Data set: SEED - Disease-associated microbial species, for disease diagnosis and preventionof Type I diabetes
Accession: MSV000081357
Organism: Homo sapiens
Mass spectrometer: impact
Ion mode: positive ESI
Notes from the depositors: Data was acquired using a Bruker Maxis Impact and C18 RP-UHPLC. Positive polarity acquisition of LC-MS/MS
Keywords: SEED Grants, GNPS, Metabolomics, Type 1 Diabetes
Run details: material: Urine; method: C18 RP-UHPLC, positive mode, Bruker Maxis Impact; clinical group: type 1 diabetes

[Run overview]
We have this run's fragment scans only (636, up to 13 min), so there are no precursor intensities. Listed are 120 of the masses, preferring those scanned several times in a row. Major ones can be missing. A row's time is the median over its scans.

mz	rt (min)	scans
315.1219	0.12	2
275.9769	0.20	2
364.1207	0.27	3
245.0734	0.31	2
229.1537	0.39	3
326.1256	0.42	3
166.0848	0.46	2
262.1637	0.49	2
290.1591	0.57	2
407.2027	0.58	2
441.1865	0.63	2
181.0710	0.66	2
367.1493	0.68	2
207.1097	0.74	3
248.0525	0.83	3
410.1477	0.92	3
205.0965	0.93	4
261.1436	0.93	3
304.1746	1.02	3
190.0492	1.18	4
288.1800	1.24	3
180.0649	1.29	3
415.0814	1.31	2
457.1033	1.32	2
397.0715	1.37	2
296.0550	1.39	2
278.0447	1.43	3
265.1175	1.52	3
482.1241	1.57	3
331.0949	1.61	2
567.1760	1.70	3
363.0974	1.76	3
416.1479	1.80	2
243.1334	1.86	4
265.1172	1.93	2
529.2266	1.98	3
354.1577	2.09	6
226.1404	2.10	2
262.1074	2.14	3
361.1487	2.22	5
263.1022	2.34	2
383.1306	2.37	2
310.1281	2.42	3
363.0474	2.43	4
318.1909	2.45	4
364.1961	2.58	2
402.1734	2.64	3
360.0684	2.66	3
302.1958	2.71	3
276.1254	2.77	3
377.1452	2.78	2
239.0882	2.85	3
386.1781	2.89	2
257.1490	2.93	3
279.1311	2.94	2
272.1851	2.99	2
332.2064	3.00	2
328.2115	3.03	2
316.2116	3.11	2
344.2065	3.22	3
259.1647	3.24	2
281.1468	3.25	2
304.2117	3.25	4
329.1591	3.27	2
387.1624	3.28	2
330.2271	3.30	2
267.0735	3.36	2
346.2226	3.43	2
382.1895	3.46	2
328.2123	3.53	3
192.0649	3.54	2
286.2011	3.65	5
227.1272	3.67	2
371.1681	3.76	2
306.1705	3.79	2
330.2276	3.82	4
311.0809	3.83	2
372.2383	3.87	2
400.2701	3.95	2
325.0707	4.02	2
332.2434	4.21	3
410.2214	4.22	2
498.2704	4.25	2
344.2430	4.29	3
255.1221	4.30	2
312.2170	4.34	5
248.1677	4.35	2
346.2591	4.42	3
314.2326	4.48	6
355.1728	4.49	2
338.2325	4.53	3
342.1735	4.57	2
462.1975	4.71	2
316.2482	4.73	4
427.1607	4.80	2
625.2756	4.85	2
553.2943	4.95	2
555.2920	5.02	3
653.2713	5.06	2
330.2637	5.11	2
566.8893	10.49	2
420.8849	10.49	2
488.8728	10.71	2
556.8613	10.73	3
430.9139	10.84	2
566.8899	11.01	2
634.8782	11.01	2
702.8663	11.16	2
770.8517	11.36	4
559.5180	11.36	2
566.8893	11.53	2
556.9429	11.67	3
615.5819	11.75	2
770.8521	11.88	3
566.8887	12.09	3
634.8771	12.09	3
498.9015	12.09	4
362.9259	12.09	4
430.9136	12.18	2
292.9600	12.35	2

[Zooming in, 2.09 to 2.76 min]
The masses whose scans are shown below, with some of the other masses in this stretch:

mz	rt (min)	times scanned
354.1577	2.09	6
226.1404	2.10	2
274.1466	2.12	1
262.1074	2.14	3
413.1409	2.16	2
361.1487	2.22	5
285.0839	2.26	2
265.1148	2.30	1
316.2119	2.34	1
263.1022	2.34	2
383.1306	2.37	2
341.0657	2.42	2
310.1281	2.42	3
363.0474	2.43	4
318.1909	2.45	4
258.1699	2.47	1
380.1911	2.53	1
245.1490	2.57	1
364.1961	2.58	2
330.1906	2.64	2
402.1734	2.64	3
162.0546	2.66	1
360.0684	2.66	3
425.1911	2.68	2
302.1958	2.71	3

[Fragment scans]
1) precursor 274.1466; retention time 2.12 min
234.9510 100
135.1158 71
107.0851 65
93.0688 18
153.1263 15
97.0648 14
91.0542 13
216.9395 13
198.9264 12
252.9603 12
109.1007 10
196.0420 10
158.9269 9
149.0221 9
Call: Best ion formula, uncertain: C13H24NO3S+. Estimated probability 0.53.
Assigned peaks: 153.1263: C10H17O+ | 135.1158: C10H15+ | 109.1007: C8H13+ | 107.0851: C8H11+ | 97.0648: C6H9O+ | 93.0688: C7H9+ | 91.0542: C7H7+

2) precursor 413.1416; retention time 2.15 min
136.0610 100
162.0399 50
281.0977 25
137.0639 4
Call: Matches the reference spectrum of N6-Threonylcarbamoyladenosine. Formula C15H20N6O8, ion [M+H]+, structure CC(O)C(NC(=O)Nc1ncnc2c1ncn2C1OC(CO)C(O)C1O)C(=O)O. (Nucleosides, nucleotides, and analogues / Purine nucleosides)

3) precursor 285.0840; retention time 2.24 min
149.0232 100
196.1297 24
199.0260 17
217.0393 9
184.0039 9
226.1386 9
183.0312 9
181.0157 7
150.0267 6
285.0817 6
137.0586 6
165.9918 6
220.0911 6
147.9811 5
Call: Likely formula C13H14N2O4 ([M+Na]+, ion C13H14N2NaO4+). Another ion of the same compound would help confirm this. Estimated probability 0.89.
Assigned peaks: 285.0817: precursor | 149.0232: C8H5O3+ | 137.0586: C8H9O2+

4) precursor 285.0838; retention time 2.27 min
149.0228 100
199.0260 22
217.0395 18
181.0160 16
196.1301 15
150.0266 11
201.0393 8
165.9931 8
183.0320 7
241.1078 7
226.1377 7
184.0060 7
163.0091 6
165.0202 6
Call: Likely formula C13H14N2O4 ([M+Na]+, ion C13H14N2NaO4+). Another ion of the same compound would help confirm this. Estimated probability 0.91.
Assigned peaks: 149.0228: C8H5O3+

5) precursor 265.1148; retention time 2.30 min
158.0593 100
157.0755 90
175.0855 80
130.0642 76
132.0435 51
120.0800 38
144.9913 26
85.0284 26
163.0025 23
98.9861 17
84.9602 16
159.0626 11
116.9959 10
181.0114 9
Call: Best ion formula, uncertain: C11H18N2NaO4+. Another ion of the same compound would help confirm this. Estimated probability 0.63.
Assigned peaks: 175.0855: C10H11N2O+ | 158.0593: C10H8NO+ | 157.0755: C10H9N2+ | 132.0435: C8H6NO+ | 130.0642: C9H8N+ | 120.0800: C8H10N+ | 85.0284: C4H5O2+

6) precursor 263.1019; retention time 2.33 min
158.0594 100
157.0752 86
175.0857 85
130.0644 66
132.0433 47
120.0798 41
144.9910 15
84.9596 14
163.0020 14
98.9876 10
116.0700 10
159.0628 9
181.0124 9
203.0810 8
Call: Comes out with scan 3, and together they fit one molecule, C13H14N2O4, as [M+Na]+ there and [M+H]+ here. So this ion is probably C13H15N2O4+.
Assigned peaks: 203.0810: C11H11N2O2+ loss of C2H4O2 | 175.0857: C10H11N2O+ loss of C3H4O3 | 158.0594: C10H8NO+ | 157.0752: C10H9N2+ | 132.0433: C8H6NO+ | 130.0644: C9H8N+ | 120.0798: C8H10N+ | 116.0700: C5H10NO2+

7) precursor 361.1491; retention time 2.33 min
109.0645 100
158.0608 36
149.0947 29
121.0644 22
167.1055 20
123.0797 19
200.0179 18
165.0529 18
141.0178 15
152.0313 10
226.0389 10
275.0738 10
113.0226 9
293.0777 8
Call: Low-mass fragments fit 113.0226 C5H5O3+. No confident formula. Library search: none.

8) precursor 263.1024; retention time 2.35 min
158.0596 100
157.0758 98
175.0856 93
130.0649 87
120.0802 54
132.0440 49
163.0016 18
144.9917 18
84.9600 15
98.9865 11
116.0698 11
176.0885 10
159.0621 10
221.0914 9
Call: Comes out with scan 3, and the two masses fit one molecule, C13H14N2O4, as [M+Na]+ there and [M+H]+ here. The ion is then C13H15N2O4+.
Assigned peaks: 221.0914: C11H13N2O3+ loss of C2H2O | 175.0856: C10H11N2O+ loss of C3H4O3 | 158.0596: C10H8NO+ | 157.0758: C10H9N2+ | 132.0440: C8H6NO+ | 130.0649: C9H8N+ | 120.0802: C8H10N+ | 116.0698: C5H10NO2+

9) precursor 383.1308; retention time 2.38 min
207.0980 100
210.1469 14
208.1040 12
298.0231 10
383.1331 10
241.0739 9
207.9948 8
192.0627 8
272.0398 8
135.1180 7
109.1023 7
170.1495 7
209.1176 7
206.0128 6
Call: Neutral losses: C6H8O6 to 207.0980. No confident formula. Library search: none.

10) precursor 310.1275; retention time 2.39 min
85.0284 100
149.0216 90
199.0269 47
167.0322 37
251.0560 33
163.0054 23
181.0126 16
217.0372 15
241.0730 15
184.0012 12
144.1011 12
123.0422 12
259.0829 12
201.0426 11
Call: Best ion formula, uncertain: C15H20NO6+. A better scan would help confirm this. Some main peaks are unassigned, so the spectrum may be mixed.

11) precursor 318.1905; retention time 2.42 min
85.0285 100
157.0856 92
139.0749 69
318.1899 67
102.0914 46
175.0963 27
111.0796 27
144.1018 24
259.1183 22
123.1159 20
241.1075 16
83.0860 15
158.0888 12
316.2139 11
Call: [M+H]+ of CAR 8:1;O2, C15H27NO6 (rule-based lipid annotation).
Assigned peaks: 318.1899: precursor | 259.1183: C12H19O6+ loss of C3H9N | 241.1075: C12H17O5+ | 175.0963: C8H15O4+ | 157.0856: C8H13O3+ | 144.1018: C7H14NO2+ | 139.0749: C8H11O2+ | 123.1159: C9H15+ | 111.0796: C7H11O+ | 102.0914: C5H12NO+ | 85.0285: C4H5O2+ | 83.0860: C6H11+

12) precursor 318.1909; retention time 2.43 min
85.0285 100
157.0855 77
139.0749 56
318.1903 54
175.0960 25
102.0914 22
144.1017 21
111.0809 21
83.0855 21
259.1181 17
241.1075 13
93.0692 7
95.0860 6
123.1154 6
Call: [M+H]+ of CAR 8:1;O2, C15H27NO6 (rule-based lipid annotation).
Assigned peaks: 318.1903: precursor | 259.1181: C12H19O6+ loss of C3H9N | 241.1075: C12H17O5+ | 175.0960: C8H15O4+ | 157.0855: C8H13O3+ | 144.1017: C7H14NO2+ | 139.0749: C8H11O2+ | 123.1154: C9H15+ | 111.0809: C7H11O+ | 102.0914: C5H12NO+ | 95.0860: C7H11+ | 93.0692: C7H9+ | 85.0285: C4H5O2+ | 83.0855: C6H11+

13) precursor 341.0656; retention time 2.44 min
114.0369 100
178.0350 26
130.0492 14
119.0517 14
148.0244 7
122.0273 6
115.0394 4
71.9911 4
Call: [M+H]+ of C11H20N2O4S3; best candidate, uncertain: Thujan-3-ol, CC(=O)NC(CSC(S)=NCCCC[S+](C)[O-])C(=O)O. Estimated probability 0.64. Class: Carboxylic acids and derivatives.
Assigned peaks: 178.0350: C6H12NOS2+ | 148.0244: C5H10NS2+ | 130.0492: C5H8NO3+ | 122.0273: C3H8NO2S+ | 119.0517: C5H11OS+ | 114.0369: C5H8NS+ | 71.9911: C2H2NS+
Chance of each structure for C11H20N2O4S3 [M+H]+: Thujan-3-ol, CC(=O)NC(CSC(S)=NCCCC[S+](C)[O-])C(=O)O 64% | not listed 36%

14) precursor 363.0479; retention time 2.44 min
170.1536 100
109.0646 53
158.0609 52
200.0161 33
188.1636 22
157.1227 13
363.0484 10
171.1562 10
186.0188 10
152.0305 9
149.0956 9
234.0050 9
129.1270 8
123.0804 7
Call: Appears at about the same time as scan 13, and together they fit one molecule, C11H20N2O4S3, as [M+H]+ there and [M+Na]+ here. [M+Na]+ of C11H20N2O4S3; best candidate, uncertain: Thujan-3-ol, CC(=O)NC(CSC(S)=NCCCC[S+](C)[O-])C(=O)O. A better scan would help confirm this. Estimated probability 0.62.
Assigned peaks: 363.0484: precursor | 234.0050: C6H13NNaOS3+ | 200.0161: C6H11NNaOS2+ | 170.1536: C10H20NO+ | 158.0609: C5H13NNaOS+ | 157.1227: C9H17O2+ | 152.0305: C5H7NNaO3+ | 149.0956: C10H13O+ | 129.1270: C8H17O+ | 123.0804: C8H11O+ | 109.0646: C7H9O+
Chance of each structure for C11H20N2O4S3 [M+Na]+: Thujan-3-ol, CC(=O)NC(CSC(S)=NCCCC[S+](C)[O-])C(=O)O 62% | not listed 38%

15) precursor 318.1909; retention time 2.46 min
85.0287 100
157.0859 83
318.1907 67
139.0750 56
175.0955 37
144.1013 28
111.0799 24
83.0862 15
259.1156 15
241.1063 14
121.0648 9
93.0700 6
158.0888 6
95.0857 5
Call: [M+H]+ of CAR 8:1;O2, C15H27NO6 (rule-based lipid annotation).
Assigned peaks: 318.1907: precursor | 259.1156: C12H19O6+ loss of C3H9N | 241.1063: C12H17O5+ | 175.0955: C8H15O4+ | 157.0859: C8H13O3+ | 144.1013: C7H14NO2+ | 139.0750: C8H11O2+ | 121.0648: C8H9O+ | 111.0799: C7H11O+ | 95.0857: C7H11+ | 93.0700: C7H9+ | 85.0287: C4H5O2+ | 83.0862: C6H11+

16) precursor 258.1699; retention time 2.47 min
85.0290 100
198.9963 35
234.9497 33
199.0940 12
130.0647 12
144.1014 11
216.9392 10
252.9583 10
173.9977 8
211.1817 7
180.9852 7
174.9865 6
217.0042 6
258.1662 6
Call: Level 3: CAR 6:1 | C13H23NO4 | [M+H]+. Double-bond position and branching are not determined.
Assigned peaks: 144.1014: C7H14NO2+ | 130.0647: C9H8N+ | 85.0290: C4H5O2+

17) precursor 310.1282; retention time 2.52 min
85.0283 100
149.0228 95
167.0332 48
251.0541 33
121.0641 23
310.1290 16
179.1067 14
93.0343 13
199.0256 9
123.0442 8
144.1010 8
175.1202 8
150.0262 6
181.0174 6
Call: Ion formula C15H20NO6+; adduct and structure open. Estimated probability 0.94.
Assigned peaks: 310.1290: precursor | 251.0541: C12H11O6+ loss of C3H9N | 179.1067: C11H15O2+ | 167.0332: C8H7O4+ | 149.0228: C8H5O3+ | 144.1010: C7H14NO2+ | 123.0442: C7H7O2+ | 121.0641: C8H9O+ | 93.0343: C6H5O+ | 85.0283: C4H5O2+

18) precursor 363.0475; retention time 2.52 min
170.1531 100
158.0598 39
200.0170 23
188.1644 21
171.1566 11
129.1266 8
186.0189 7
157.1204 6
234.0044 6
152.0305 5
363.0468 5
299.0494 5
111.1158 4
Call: Comes out with scan 13, and the two masses fit one molecule, C11H20N2O4S3, as [M+H]+ there and [M+Na]+ here. [M+Na]+ of C11H20N2O4S3; best candidate, uncertain: Thujan-3-ol, CC(=O)NC(CSC(S)=NCCCC[S+](C)[O-])C(=O)O. A better scan would help confirm this. Estimated probability 0.57.
Assigned peaks: 363.0468: precursor | 299.0494: C10H16N2NaO3S2+ loss of CH4OS | 234.0044: C6H13NNaOS3+ | 200.0170: C6H11NNaOS2+ | 170.1531: C10H20NO+ | 152.0305: C5H7NNaO3+ | 129.1266: C8H17O+ | 111.1158: C8H15+
Chance of each structure for C11H20N2O4S3 [M+Na]+: Thujan-3-ol, CC(=O)NC(CSC(S)=NCCCC[S+](C)[O-])C(=O)O 57% | not listed 43%

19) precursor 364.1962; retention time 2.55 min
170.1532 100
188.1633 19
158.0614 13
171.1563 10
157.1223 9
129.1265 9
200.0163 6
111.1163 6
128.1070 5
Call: Likely formula C16H29NO8 ([M+H]+, ion C16H30NO8+). Estimated probability 0.92.
Assigned peaks: 188.1633: C10H22NO2+ | 170.1532: C10H20NO+ | 157.1223: C9H17O2+ | 129.1265: C8H17O+ | 128.1070: C7H14NO+ | 111.1163: C8H15+

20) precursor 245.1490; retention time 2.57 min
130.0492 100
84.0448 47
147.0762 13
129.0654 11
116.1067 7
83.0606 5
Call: C11H20N2O4, [M+H]+, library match (level 2). SMILES C(N)(=O)CCC(NC(=O)CCCCC)C(=O)O.
Assigned peaks: 147.0762: C5H11N2O3+ from *NC(CCC(N)=O)C(=O)O | 130.0492: C5H8NO3+ from *C(CCC(N)=O)C(=O)O | 129.0654: C5H9N2O2+ | 116.1067: C6H14NO+ from *NC(=O)CCCCC | 84.0448: C4H6NO+ | 83.0606: C4H7N2+

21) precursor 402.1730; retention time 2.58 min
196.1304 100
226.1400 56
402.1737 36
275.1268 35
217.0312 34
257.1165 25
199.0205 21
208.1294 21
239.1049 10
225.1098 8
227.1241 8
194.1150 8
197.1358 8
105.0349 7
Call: Best ion formula, uncertain: C16H29NNaO9+. Another ion of the same compound would help confirm this. Estimated probability 0.59.
Assigned peaks: 402.1737: precursor | 227.1241: C10H20NaO4+ | 226.1400: C10H21NNaO3+ | 225.1098: C10H18NaO4+ | 217.0312: C6H10NaO7+ | 208.1294: C10H19NNaO2+ | 199.0205: C6H8NaO6+ | 196.1304: C9H19NNaO2+ | 194.1150: C9H17NNaO2+

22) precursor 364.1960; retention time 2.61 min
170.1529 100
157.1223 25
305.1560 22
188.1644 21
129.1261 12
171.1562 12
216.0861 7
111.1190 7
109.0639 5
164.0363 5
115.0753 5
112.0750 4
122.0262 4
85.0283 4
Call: Likely formula C16H29NO8 ([M+H]+, ion C16H30NO8+). Estimated probability 0.89.
Assigned peaks: 216.0861: C9H14NO5+ | 188.1644: C10H22NO2+ | 170.1529: C10H20NO+ | 157.1223: C9H17O2+ | 129.1261: C8H17O+ | 115.0753: C6H11O2+ | 112.0750: C6H10NO+ | 109.0639: C7H9O+ | 85.0283: C4H5O2+

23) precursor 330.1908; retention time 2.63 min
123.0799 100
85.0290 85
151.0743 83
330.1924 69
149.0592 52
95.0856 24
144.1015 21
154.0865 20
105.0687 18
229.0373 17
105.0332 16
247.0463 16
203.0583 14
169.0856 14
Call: [M+H]+ of CAR 9:2;O2, C16H27NO6 (rule-based lipid annotation). The places of the oxygens and of any double bond are not determined.
Assigned peaks: 330.1924: precursor | 169.0856: C9H13O3+ | 154.0865: C8H12NO2+ | 151.0743: C9H11O2+ | 149.0592: C9H9O2+ | 144.1015: C7H14NO2+ | 123.0799: C8H11O+ | 105.0687: C8H9+ | 105.0332: C7H5O+ | 95.0856: C7H11+ | 85.0290: C4H5O2+

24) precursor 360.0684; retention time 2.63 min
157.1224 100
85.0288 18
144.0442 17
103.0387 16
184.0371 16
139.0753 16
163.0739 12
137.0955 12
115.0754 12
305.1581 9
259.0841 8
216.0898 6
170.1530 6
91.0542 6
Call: Neutral losses: C6H8O6 to 184.0371. Low-mass fragments fit 157.1224 C9H17O2+, 103.0387 C4H7O3+, 91.0542 C7H7+, 85.0288 C4H5O2+. No confident formula. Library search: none.

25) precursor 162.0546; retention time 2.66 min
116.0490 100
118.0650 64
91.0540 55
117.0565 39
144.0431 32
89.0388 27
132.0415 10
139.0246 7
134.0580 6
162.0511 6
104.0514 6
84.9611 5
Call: Level 2: Indole-3-carboxylic acid | C9H7NO2 | [M+H]+ | C(=O)(O)c1c[nH]c2ccccc12. Belongs to Indoles and derivatives.
Assigned peaks: 144.0431: C9H6NO+ loss of H2O | 118.0650: C8H8N+ loss of CO2 | 117.0565: C8H7N+• | 116.0490: C8H6N+ loss of CH2O2 | 91.0540: C7H7+ loss of C2HNO2 | 89.0388: C7H5+ loss of C2H3NO2

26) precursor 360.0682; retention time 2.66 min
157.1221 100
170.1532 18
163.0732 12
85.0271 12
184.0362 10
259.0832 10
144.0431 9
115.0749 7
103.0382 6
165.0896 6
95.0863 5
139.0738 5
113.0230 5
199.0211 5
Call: Neutral losses: C6H8O6 to 184.0362. Low-mass fragments fit 103.0382 C4H7O3+, 95.0863 C7H11+. No confident formula. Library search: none.

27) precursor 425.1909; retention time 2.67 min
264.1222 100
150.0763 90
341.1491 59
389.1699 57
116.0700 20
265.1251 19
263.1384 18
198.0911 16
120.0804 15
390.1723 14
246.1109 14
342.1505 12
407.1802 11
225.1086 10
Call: Likely formula C20H28N2O8 ([M+H]+, ion C20H29N2O8+). Estimated probability 0.96. Class: Carboxylic acids and derivatives.
Assigned peaks: 407.1802: C20H27N2O7+ loss of H2O | 389.1699: C20H25N2O6+ loss of 2 H2O | 341.1491: C19H21N2O4+ | 264.1222: C14H18NO4+ | 263.1384: C14H19N2O3+ | 246.1109: C14H16NO3+ | 225.1086: C7H17N2O6+ | 198.0911: C13H12NO+ | 150.0763: C5H12NO4+ | 120.0804: C8H10N+ | 116.0700: C5H10NO2+
Chance of each structure for C20H28N2O8 [M+H]+: O=C(CNC(Cc1ccccc1)C(=O)N1CCCC1C(=O)O)C(O)C(O)C(O)CO (in silico) 19% | O=C(O)C1CCCN1C(=O)C(Cc1ccccc1)NCC1(O)OC(CO)C(O)C1O (in silico) 4% | not listed 77%

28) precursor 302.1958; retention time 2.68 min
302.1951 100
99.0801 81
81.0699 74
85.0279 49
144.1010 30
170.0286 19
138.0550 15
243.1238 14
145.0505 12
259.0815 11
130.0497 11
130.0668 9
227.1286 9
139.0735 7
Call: CAR 8:1;O, C15H27NO5, [M+H]+; acylcarnitine by its class-specific fragments.
Assigned peaks: 302.1951: precursor | 243.1238: C12H19O5+ loss of C3H9N | 227.1286: C12H19O4+ loss of C3H9NO | 144.1010: C7H14NO2+ | 138.0550: C7H8NO2+ | 130.0497: C5H8NO3+ | 99.0801: C6H11O+ | 85.0279: C4H5O2+ | 81.0699: C6H9+

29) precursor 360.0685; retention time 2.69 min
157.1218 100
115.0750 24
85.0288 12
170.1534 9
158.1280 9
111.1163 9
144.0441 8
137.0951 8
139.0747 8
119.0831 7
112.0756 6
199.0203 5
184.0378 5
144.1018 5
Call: Low-mass fragments fit 111.1163 C8H15+, 85.0288 C4H5O2+. No confident formula. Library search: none.

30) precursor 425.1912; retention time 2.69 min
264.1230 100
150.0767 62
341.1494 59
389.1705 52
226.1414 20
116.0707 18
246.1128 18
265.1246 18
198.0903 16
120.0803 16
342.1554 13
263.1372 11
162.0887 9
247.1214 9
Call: Likely formula C20H28N2O8 ([M+H]+, ion C20H29N2O8+). Estimated probability 0.95. Class: Carboxylic acids and derivatives.
Assigned peaks: 389.1705: C20H25N2O6+ loss of 2 H2O | 341.1494: C19H21N2O4+ | 264.1230: C14H18NO4+ | 263.1372: C14H19N2O3+ | 247.1214: C17H15N2+ | 246.1128: C14H16NO3+ | 198.0903: C13H12NO+ | 150.0767: C5H12NO4+ | 120.0803: C8H10N+ | 116.0707: C5H10NO2+
Chance of each structure for C20H28N2O8 [M+H]+: O=C(CNC(Cc1ccccc1)C(=O)N1CCCC1C(=O)O)C(O)C(O)C(O)CO (in silico) 19% | O=C(O)C1CCCN1C(=O)C(Cc1ccccc1)NCC1(O)OC(CO)C(O)C1O (in silico) 4% | not listed 77%

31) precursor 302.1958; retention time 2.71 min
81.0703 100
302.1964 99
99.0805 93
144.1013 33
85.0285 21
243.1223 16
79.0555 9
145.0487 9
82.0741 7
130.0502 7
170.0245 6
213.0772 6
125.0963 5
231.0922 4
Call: Best ion formula, uncertain: C15H28NO5+. Estimated probability 0.87.
Assigned peaks: 302.1964: precursor | 243.1223: C12H19O5+ loss of C3H9N | 145.0487: C6H9O4+ | 144.1013: C7H14NO2+ | 130.0502: C5H8NO3+ | 125.0963: C8H13O+ | 99.0805: C6H11O+ | 85.0285: C4H5O2+ | 81.0703: C6H9+

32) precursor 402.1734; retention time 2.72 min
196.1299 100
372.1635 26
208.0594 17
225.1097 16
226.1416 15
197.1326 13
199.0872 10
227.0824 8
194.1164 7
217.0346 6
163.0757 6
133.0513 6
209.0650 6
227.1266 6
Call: Neutral losses: CH2O to 372.1635, C6H8O6 to 226.1416. No confident formula. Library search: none.

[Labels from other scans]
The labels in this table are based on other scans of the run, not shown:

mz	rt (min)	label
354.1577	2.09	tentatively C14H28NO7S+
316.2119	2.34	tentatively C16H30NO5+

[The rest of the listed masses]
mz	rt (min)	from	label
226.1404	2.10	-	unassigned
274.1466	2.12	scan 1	tentatively C13H24NO3S+
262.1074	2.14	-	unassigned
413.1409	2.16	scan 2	putatively N6-Threonylcarbamoyladenosine, C15H20N6O8 [M+H]+
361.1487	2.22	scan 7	unassigned
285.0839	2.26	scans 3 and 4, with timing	probably [M+Na]+ of the molecule that gives 263.1022 (C13H14N2O4)
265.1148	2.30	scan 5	tentatively C11H18N2NaO4+
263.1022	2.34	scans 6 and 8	probably C13H14N2O4 [M+H]+
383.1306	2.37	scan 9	unassigned
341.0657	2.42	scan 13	tentatively Thujan-3-ol, C11H20N2O4S3 [M+H]+
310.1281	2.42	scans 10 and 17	tentatively C15H20NO6+ (the spectrum may be mixed)
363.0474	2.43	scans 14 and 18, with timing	probably [M+Na]+ of the molecule that gives 341.0657 (tentatively Thujan-3-ol)
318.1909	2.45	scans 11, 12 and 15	CAR 8:1;O2, C15H27NO6 [M+H]+
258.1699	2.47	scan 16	CAR 6:1, C13H23NO4 [M+H]+
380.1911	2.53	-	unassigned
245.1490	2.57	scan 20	putatively CCCCCC(=O)NC(CCC(N)=O)C(=O)O, C11H20N2O4 [M+H]+
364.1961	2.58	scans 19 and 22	probably C16H29NO8 [M+H]+
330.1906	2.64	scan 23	CAR 9:2;O2, C16H27NO6 [M+H]+
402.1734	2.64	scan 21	tentatively C16H29NNaO9+
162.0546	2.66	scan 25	putatively Indole-3-carboxylic acid, C9H7NO2 [M+H]+
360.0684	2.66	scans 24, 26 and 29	unassigned
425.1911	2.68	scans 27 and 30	probably C20H28N2O8 [M+H]+
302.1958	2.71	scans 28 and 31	CAR 8:1;O, C15H27NO5 [M+H]+

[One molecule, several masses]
- At 2.34 min, 2 masses probably come from one molecule, C13H14N2O4: 263.1022 [M+H]+ and 285.0839 [M+Na]+.
- At 2.42 min, 2 masses probably come from one molecule, tentatively Thujan-3-ol (C11H20N2O4S3): 341.0657 [M+H]+ and 363.0474 [M+Na]+.